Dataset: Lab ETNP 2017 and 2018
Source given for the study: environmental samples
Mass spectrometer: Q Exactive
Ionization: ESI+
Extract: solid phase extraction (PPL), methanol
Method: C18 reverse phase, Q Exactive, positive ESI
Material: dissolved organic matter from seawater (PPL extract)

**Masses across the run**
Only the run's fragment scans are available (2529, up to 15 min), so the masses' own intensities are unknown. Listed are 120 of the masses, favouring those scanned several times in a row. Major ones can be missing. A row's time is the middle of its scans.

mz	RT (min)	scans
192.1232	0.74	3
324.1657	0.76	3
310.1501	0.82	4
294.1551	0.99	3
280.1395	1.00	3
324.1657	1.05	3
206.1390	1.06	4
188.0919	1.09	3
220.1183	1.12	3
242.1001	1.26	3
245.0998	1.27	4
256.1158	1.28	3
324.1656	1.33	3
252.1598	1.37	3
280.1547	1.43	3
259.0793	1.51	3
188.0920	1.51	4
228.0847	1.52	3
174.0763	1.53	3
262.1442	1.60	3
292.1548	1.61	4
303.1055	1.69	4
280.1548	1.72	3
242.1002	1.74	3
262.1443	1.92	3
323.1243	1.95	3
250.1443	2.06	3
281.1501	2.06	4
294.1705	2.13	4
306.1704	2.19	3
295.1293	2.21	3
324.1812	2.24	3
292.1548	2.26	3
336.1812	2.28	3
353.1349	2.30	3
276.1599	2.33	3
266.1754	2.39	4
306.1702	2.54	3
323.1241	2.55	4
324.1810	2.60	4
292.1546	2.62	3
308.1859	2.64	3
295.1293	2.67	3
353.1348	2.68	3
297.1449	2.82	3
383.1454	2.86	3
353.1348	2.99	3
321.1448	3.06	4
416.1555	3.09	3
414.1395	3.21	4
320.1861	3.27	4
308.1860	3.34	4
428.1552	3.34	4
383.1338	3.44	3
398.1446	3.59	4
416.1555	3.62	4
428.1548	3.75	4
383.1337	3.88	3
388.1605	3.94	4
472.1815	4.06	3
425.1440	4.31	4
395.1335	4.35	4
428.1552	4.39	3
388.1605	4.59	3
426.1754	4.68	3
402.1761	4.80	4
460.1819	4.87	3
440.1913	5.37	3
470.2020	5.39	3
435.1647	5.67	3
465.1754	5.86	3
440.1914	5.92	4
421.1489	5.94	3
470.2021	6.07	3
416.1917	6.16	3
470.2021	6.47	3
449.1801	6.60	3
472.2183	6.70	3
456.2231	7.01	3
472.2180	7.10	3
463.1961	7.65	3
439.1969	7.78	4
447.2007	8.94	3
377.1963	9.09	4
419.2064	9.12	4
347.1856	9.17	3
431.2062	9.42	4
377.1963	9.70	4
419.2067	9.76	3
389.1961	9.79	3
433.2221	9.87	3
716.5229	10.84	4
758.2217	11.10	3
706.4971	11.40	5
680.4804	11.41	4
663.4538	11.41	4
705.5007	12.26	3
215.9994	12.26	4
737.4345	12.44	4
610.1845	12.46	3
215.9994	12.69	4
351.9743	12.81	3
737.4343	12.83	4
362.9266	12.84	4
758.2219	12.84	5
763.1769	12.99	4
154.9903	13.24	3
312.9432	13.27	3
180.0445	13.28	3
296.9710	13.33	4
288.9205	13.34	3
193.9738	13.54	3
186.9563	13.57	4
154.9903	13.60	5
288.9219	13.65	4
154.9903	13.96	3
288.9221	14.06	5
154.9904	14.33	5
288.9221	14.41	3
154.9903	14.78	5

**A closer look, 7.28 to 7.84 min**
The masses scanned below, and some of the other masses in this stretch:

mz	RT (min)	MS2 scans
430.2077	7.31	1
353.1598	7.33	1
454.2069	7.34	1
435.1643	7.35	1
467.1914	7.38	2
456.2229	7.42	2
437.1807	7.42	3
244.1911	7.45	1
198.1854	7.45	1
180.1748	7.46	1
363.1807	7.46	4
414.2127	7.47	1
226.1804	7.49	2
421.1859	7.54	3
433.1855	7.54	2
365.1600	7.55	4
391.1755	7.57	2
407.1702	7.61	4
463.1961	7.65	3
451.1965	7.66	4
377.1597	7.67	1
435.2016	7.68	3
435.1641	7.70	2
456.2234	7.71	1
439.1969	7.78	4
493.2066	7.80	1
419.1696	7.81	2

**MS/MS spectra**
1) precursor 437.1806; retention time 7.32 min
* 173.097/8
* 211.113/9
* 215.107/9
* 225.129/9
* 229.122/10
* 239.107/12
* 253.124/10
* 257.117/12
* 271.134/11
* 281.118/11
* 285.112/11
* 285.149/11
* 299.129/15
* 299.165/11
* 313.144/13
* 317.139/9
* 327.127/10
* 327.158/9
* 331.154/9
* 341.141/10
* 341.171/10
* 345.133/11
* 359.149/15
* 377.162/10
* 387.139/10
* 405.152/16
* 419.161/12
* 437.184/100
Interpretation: Precursor loses C6H12O6 to 257.117. Ion C22H29O9+, likely [M+H]+ of C22H28O9; structure open.

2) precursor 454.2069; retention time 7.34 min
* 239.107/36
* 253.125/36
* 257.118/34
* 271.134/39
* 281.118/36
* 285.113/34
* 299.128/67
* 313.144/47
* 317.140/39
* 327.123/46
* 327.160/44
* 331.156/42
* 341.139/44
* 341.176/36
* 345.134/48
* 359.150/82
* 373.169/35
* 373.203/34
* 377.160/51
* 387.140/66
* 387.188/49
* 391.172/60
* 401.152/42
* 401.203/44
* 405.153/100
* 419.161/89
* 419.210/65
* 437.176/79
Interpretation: Ion C22H32NO9+, likely [M+NH4]+ of C22H28O9; structure open.

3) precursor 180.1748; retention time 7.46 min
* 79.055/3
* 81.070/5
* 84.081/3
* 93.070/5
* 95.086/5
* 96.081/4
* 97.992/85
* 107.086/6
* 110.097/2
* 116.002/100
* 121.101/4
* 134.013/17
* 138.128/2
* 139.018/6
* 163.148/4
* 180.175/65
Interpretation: Ion formula C12H22N+; adduct and structure open. A better scan would help confirm this. Some main peaks are unassigned, so the spectrum may be mixed.

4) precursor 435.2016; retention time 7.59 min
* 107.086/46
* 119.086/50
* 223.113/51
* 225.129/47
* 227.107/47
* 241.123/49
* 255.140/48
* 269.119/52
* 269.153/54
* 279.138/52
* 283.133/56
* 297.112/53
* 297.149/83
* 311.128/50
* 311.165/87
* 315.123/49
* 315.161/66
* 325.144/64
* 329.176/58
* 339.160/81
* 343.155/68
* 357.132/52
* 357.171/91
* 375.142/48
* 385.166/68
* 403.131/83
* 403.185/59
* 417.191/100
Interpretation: Ion C23H31O8+, likely [M+H]+ of C23H30O8; structure open. Likely class: Prenol lipids.

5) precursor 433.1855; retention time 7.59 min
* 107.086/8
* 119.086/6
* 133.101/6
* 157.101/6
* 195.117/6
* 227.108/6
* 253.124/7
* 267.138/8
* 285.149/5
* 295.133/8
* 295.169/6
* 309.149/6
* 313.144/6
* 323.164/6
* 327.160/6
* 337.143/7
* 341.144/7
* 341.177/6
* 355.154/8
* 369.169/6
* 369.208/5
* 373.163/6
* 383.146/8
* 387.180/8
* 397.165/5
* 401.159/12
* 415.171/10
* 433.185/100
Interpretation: Ion formula C23H29O8+; adduct and structure open.
Chance of each structure for C23H28O8 [M+H]+:
  0.16 Salvinorin A, COC(=O)C1CC(OC(C)=O)C(=O)C2C1(C)CCC1C(=O)OC(c3ccoc3)CC12C
  0.04 CC1(C)OC(=O)C=CC2(C)C1CC(=O)C1(C)C2CCC2(C)C(C(=O)O)OC(=O)C3OC321
  0.04 COC(=O)C1=CCC23CCC(C(C)(C=CC=C(C)C(=O)O)OC2=O)C3(C(=O)OC)CC1
  0.76 other

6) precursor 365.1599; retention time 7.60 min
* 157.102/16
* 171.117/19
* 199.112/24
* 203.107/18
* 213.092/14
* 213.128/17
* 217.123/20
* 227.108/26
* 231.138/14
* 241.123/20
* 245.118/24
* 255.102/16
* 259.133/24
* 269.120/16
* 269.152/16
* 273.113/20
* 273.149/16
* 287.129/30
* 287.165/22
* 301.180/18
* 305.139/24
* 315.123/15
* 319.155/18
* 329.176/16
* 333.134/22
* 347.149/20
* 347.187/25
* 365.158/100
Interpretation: Precursor loses H2O to 347.149, CH4O to 333.134, C2H4O2 to 305.139, C6H10O5 to 203.107. Ion C19H25O7+, likely [M+H]+ of C19H24O7; structure open.

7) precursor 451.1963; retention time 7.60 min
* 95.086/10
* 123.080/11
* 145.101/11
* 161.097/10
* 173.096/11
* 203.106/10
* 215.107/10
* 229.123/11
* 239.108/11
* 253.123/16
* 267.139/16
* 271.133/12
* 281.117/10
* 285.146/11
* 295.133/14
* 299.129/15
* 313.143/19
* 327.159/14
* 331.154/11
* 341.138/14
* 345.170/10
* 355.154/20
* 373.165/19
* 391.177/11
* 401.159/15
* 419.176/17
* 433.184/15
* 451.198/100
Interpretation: Precursor loses C6H12O6 to 271.133. Ion C23H31O9+, likely [M+H]+ of C23H30O9; structure open.

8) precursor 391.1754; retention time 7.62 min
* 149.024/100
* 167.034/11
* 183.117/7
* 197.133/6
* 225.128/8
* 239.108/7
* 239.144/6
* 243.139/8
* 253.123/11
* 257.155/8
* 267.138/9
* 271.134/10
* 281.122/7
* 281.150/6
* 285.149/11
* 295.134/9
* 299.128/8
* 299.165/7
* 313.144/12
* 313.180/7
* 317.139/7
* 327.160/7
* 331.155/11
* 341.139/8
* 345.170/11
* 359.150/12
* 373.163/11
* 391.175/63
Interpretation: Ion formula C21H27O7+; adduct and structure open.

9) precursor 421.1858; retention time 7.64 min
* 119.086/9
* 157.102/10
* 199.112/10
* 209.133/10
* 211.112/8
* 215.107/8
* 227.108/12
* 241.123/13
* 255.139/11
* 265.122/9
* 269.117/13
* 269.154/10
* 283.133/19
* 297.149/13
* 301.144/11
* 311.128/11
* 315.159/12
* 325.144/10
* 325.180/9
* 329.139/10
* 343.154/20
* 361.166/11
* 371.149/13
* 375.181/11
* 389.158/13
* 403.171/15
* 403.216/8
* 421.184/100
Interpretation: Precursor loses CH2O2 to 375.181, C2H4O2 to 361.166, C6H12O6 to 241.123. Ion C22H29O8+, likely [M+H]+ of C22H28O8; structure open.

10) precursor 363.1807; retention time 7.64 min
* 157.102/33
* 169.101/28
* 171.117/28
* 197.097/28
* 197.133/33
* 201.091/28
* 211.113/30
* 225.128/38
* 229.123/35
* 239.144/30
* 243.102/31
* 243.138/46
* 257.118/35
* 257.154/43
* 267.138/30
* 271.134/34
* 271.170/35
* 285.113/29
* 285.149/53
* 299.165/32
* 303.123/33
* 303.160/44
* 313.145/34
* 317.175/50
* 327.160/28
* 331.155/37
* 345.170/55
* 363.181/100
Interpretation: Ion formula C20H27O6+; adduct and structure open.

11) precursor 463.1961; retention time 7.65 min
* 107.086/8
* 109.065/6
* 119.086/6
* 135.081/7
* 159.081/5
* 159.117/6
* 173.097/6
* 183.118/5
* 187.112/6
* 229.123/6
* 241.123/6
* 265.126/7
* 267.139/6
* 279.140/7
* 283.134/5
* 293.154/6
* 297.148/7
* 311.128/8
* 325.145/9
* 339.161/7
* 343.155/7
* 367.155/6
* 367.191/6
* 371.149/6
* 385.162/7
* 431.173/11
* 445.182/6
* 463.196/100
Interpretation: Ion formula C24H31O9+; adduct and structure open.

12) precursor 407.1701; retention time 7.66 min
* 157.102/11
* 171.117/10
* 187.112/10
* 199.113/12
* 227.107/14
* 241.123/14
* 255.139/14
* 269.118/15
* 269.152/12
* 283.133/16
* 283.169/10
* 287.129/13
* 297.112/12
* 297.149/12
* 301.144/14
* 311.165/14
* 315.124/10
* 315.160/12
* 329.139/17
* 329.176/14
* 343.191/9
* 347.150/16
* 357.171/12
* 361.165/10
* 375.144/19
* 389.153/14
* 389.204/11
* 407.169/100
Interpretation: Precursor loses CH4O to 375.144, CH2O2 to 361.165, C2H4O2 to 347.150, C6H12O6 to 227.107. Ion C21H27O8+, likely [M+H]+ of C21H26O8; structure open.

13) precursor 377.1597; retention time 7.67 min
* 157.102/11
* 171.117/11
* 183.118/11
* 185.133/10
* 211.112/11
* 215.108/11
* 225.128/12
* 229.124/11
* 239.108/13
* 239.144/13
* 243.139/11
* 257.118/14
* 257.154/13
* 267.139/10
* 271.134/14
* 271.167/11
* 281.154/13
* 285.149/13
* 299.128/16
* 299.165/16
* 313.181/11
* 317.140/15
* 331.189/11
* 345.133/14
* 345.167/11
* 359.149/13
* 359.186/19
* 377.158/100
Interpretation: Precursor loses H2O to 359.149, CH4O to 345.133, C2H4O2 to 317.140, C6H10O5 to 215.108. Ion formula C20H25O7+; adduct and structure open. Possibly formed in the source.

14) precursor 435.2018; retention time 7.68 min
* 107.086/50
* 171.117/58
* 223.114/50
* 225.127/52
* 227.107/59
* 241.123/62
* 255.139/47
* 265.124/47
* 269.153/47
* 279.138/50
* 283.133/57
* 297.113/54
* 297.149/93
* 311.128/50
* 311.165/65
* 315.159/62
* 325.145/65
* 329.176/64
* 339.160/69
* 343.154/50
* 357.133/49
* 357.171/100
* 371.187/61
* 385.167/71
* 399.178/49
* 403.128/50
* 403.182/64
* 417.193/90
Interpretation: Ion C23H31O8+, likely [M+H]+ of C23H30O8; structure open.

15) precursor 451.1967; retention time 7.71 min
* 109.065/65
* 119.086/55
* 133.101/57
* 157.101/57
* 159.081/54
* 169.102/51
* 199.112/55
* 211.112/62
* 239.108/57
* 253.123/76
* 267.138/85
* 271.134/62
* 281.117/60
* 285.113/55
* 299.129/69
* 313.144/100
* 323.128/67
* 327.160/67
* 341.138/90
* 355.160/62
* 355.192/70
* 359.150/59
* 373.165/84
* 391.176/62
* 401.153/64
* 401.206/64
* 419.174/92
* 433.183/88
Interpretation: Precursor loses C2H4O2 to 391.176, C6H12O6 to 271.134. Ion C23H31O9+, likely [M+H]+ of C23H30O9; structure open.

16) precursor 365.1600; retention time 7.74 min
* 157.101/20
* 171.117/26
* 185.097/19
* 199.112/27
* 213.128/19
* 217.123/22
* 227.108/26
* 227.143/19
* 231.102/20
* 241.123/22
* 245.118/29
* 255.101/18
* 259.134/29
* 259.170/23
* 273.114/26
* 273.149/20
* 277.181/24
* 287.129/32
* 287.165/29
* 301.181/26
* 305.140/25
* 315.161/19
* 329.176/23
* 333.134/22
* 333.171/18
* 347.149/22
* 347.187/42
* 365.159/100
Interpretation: Precursor loses H2O to 347.149, CH4O to 333.134, C2H4O2 to 305.140, C6H12O6 to 185.097. Ion C19H25O7+, likely [M+H]+ of C19H24O7; structure open.

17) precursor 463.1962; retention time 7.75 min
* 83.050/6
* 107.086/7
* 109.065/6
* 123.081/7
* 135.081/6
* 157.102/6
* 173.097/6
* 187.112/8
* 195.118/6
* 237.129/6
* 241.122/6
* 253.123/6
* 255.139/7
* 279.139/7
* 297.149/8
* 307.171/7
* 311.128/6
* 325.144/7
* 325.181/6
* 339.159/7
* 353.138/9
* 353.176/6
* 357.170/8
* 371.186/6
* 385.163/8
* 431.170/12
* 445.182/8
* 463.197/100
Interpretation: Ion formula C24H31O9+; adduct and structure open.
Chance of each structure for C24H30O9 [M+H]+:
  0.30 COC(=O)C1CC(OC(C)=O)C(=O)C2C1(C)CCC1C(=O)OC(C(O)c3ccco3)CC12C
  0.18 COC(=O)C1CC(OC(C)=O)C(=O)C2C1(C)CCC1C(=O)OC(c3ccoc3CO)CC12C
  0.07 COC(=O)C1CC(OC(C)=O)C(=O)C2C1(C)CCC1C(=O)OC(C3CC=CC(=O)O3)CC12C
  0.45 other

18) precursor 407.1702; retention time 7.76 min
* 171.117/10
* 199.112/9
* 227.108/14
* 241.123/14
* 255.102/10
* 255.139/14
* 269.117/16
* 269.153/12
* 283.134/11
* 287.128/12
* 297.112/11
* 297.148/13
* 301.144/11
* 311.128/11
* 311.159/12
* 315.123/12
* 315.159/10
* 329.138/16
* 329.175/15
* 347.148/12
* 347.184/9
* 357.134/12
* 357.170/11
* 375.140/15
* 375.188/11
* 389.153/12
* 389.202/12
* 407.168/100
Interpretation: Precursor loses C6H12O6 to 227.108. [M+H]+ of C21H26O8; a weak lead is Ailantinol A, COC(=O)C(C)C1CC(=O)OC2CC3C(C)=CC(=O)C(O)C3(C)C3C(=O)OCC213 or something close to it.

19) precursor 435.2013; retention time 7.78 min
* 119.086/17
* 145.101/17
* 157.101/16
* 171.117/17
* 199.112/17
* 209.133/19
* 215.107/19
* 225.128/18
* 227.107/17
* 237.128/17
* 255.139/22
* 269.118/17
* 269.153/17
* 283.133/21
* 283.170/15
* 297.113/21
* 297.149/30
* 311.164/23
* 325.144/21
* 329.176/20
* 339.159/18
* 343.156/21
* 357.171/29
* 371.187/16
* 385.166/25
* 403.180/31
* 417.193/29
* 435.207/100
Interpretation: Precursor loses C6H12O6 to 255.139. Ion C23H31O8+, likely [M+H]+ of C23H30O8; structure open.

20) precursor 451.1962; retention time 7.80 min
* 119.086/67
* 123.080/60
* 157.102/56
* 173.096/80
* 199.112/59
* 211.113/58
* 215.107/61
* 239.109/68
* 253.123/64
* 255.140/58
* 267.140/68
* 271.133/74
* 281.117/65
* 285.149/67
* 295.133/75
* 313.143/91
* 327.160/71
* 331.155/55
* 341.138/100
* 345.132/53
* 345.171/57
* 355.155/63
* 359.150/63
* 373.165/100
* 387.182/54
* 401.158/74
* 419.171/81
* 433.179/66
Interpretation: Precursor loses CH4O to 419.171, C6H12O6 to 271.133. Ion formula probably C23H31O9+.

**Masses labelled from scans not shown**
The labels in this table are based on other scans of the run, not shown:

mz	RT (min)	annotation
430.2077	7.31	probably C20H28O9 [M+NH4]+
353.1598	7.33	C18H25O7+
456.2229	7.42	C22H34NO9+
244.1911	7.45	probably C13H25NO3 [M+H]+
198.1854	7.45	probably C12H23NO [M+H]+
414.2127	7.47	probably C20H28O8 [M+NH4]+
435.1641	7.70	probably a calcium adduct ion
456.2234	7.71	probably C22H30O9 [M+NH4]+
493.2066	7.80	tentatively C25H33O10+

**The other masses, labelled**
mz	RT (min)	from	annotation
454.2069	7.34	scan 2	probably C22H28O9 [M+NH4]+
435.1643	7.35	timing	probably [M+Na]+ of the molecule that gives 430.2077 (C20H28O9)
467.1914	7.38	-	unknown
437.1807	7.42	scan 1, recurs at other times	probably C22H28O9 [M+H]+ (perhaps background, or a peak's tail)
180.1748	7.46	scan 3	probably C12H22N+ (the spectrum may be mixed)
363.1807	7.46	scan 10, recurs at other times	C20H27O6+ (perhaps background, or a peak's tail)
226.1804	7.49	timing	probably [M+H-H2O]+ of the molecule that gives 244.1911 (C13H25NO3)
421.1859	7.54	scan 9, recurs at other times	probably C22H28O8 [M+H]+ (perhaps background, or a peak's tail)
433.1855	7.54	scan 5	C23H29O8+
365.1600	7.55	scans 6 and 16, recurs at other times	probably C19H24O7 [M+H]+ (perhaps background, or a peak's tail)
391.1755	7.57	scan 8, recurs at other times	C21H27O7+ (perhaps background, or a peak's tail)
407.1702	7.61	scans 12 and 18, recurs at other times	tentatively Ailantinol A or an isomer, C21H26O8 [M+H]+ (perhaps background, or a peak's tail)
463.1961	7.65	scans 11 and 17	C24H31O9+
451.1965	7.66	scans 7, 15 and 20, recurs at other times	probably C23H30O9 [M+H]+ (perhaps background, or a peak's tail)
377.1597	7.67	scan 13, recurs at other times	C20H25O7+ (perhaps background, or a peak's tail)
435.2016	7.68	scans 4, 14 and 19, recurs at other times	probably C23H30O8 [M+H]+ (perhaps background, or a peak's tail)
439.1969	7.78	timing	probably [M+H]+ of the molecule that gives 456.2234 (C22H30O9)
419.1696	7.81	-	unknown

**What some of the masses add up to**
- At 7.31 min, 2 masses probably come from one molecule, C20H28O9: 430.2077 [M+NH4]+ and 435.1643 [M+Na]+.
- At 7.45 min, 2 masses probably come from one molecule, C13H25NO3: 244.1911 [M+H]+ and 226.1804 [M+H-H2O]+.
- At 7.71 min, 2 masses probably come from one molecule, C22H30O9: 456.2234 [M+NH4]+ and 439.1969 [M+H]+.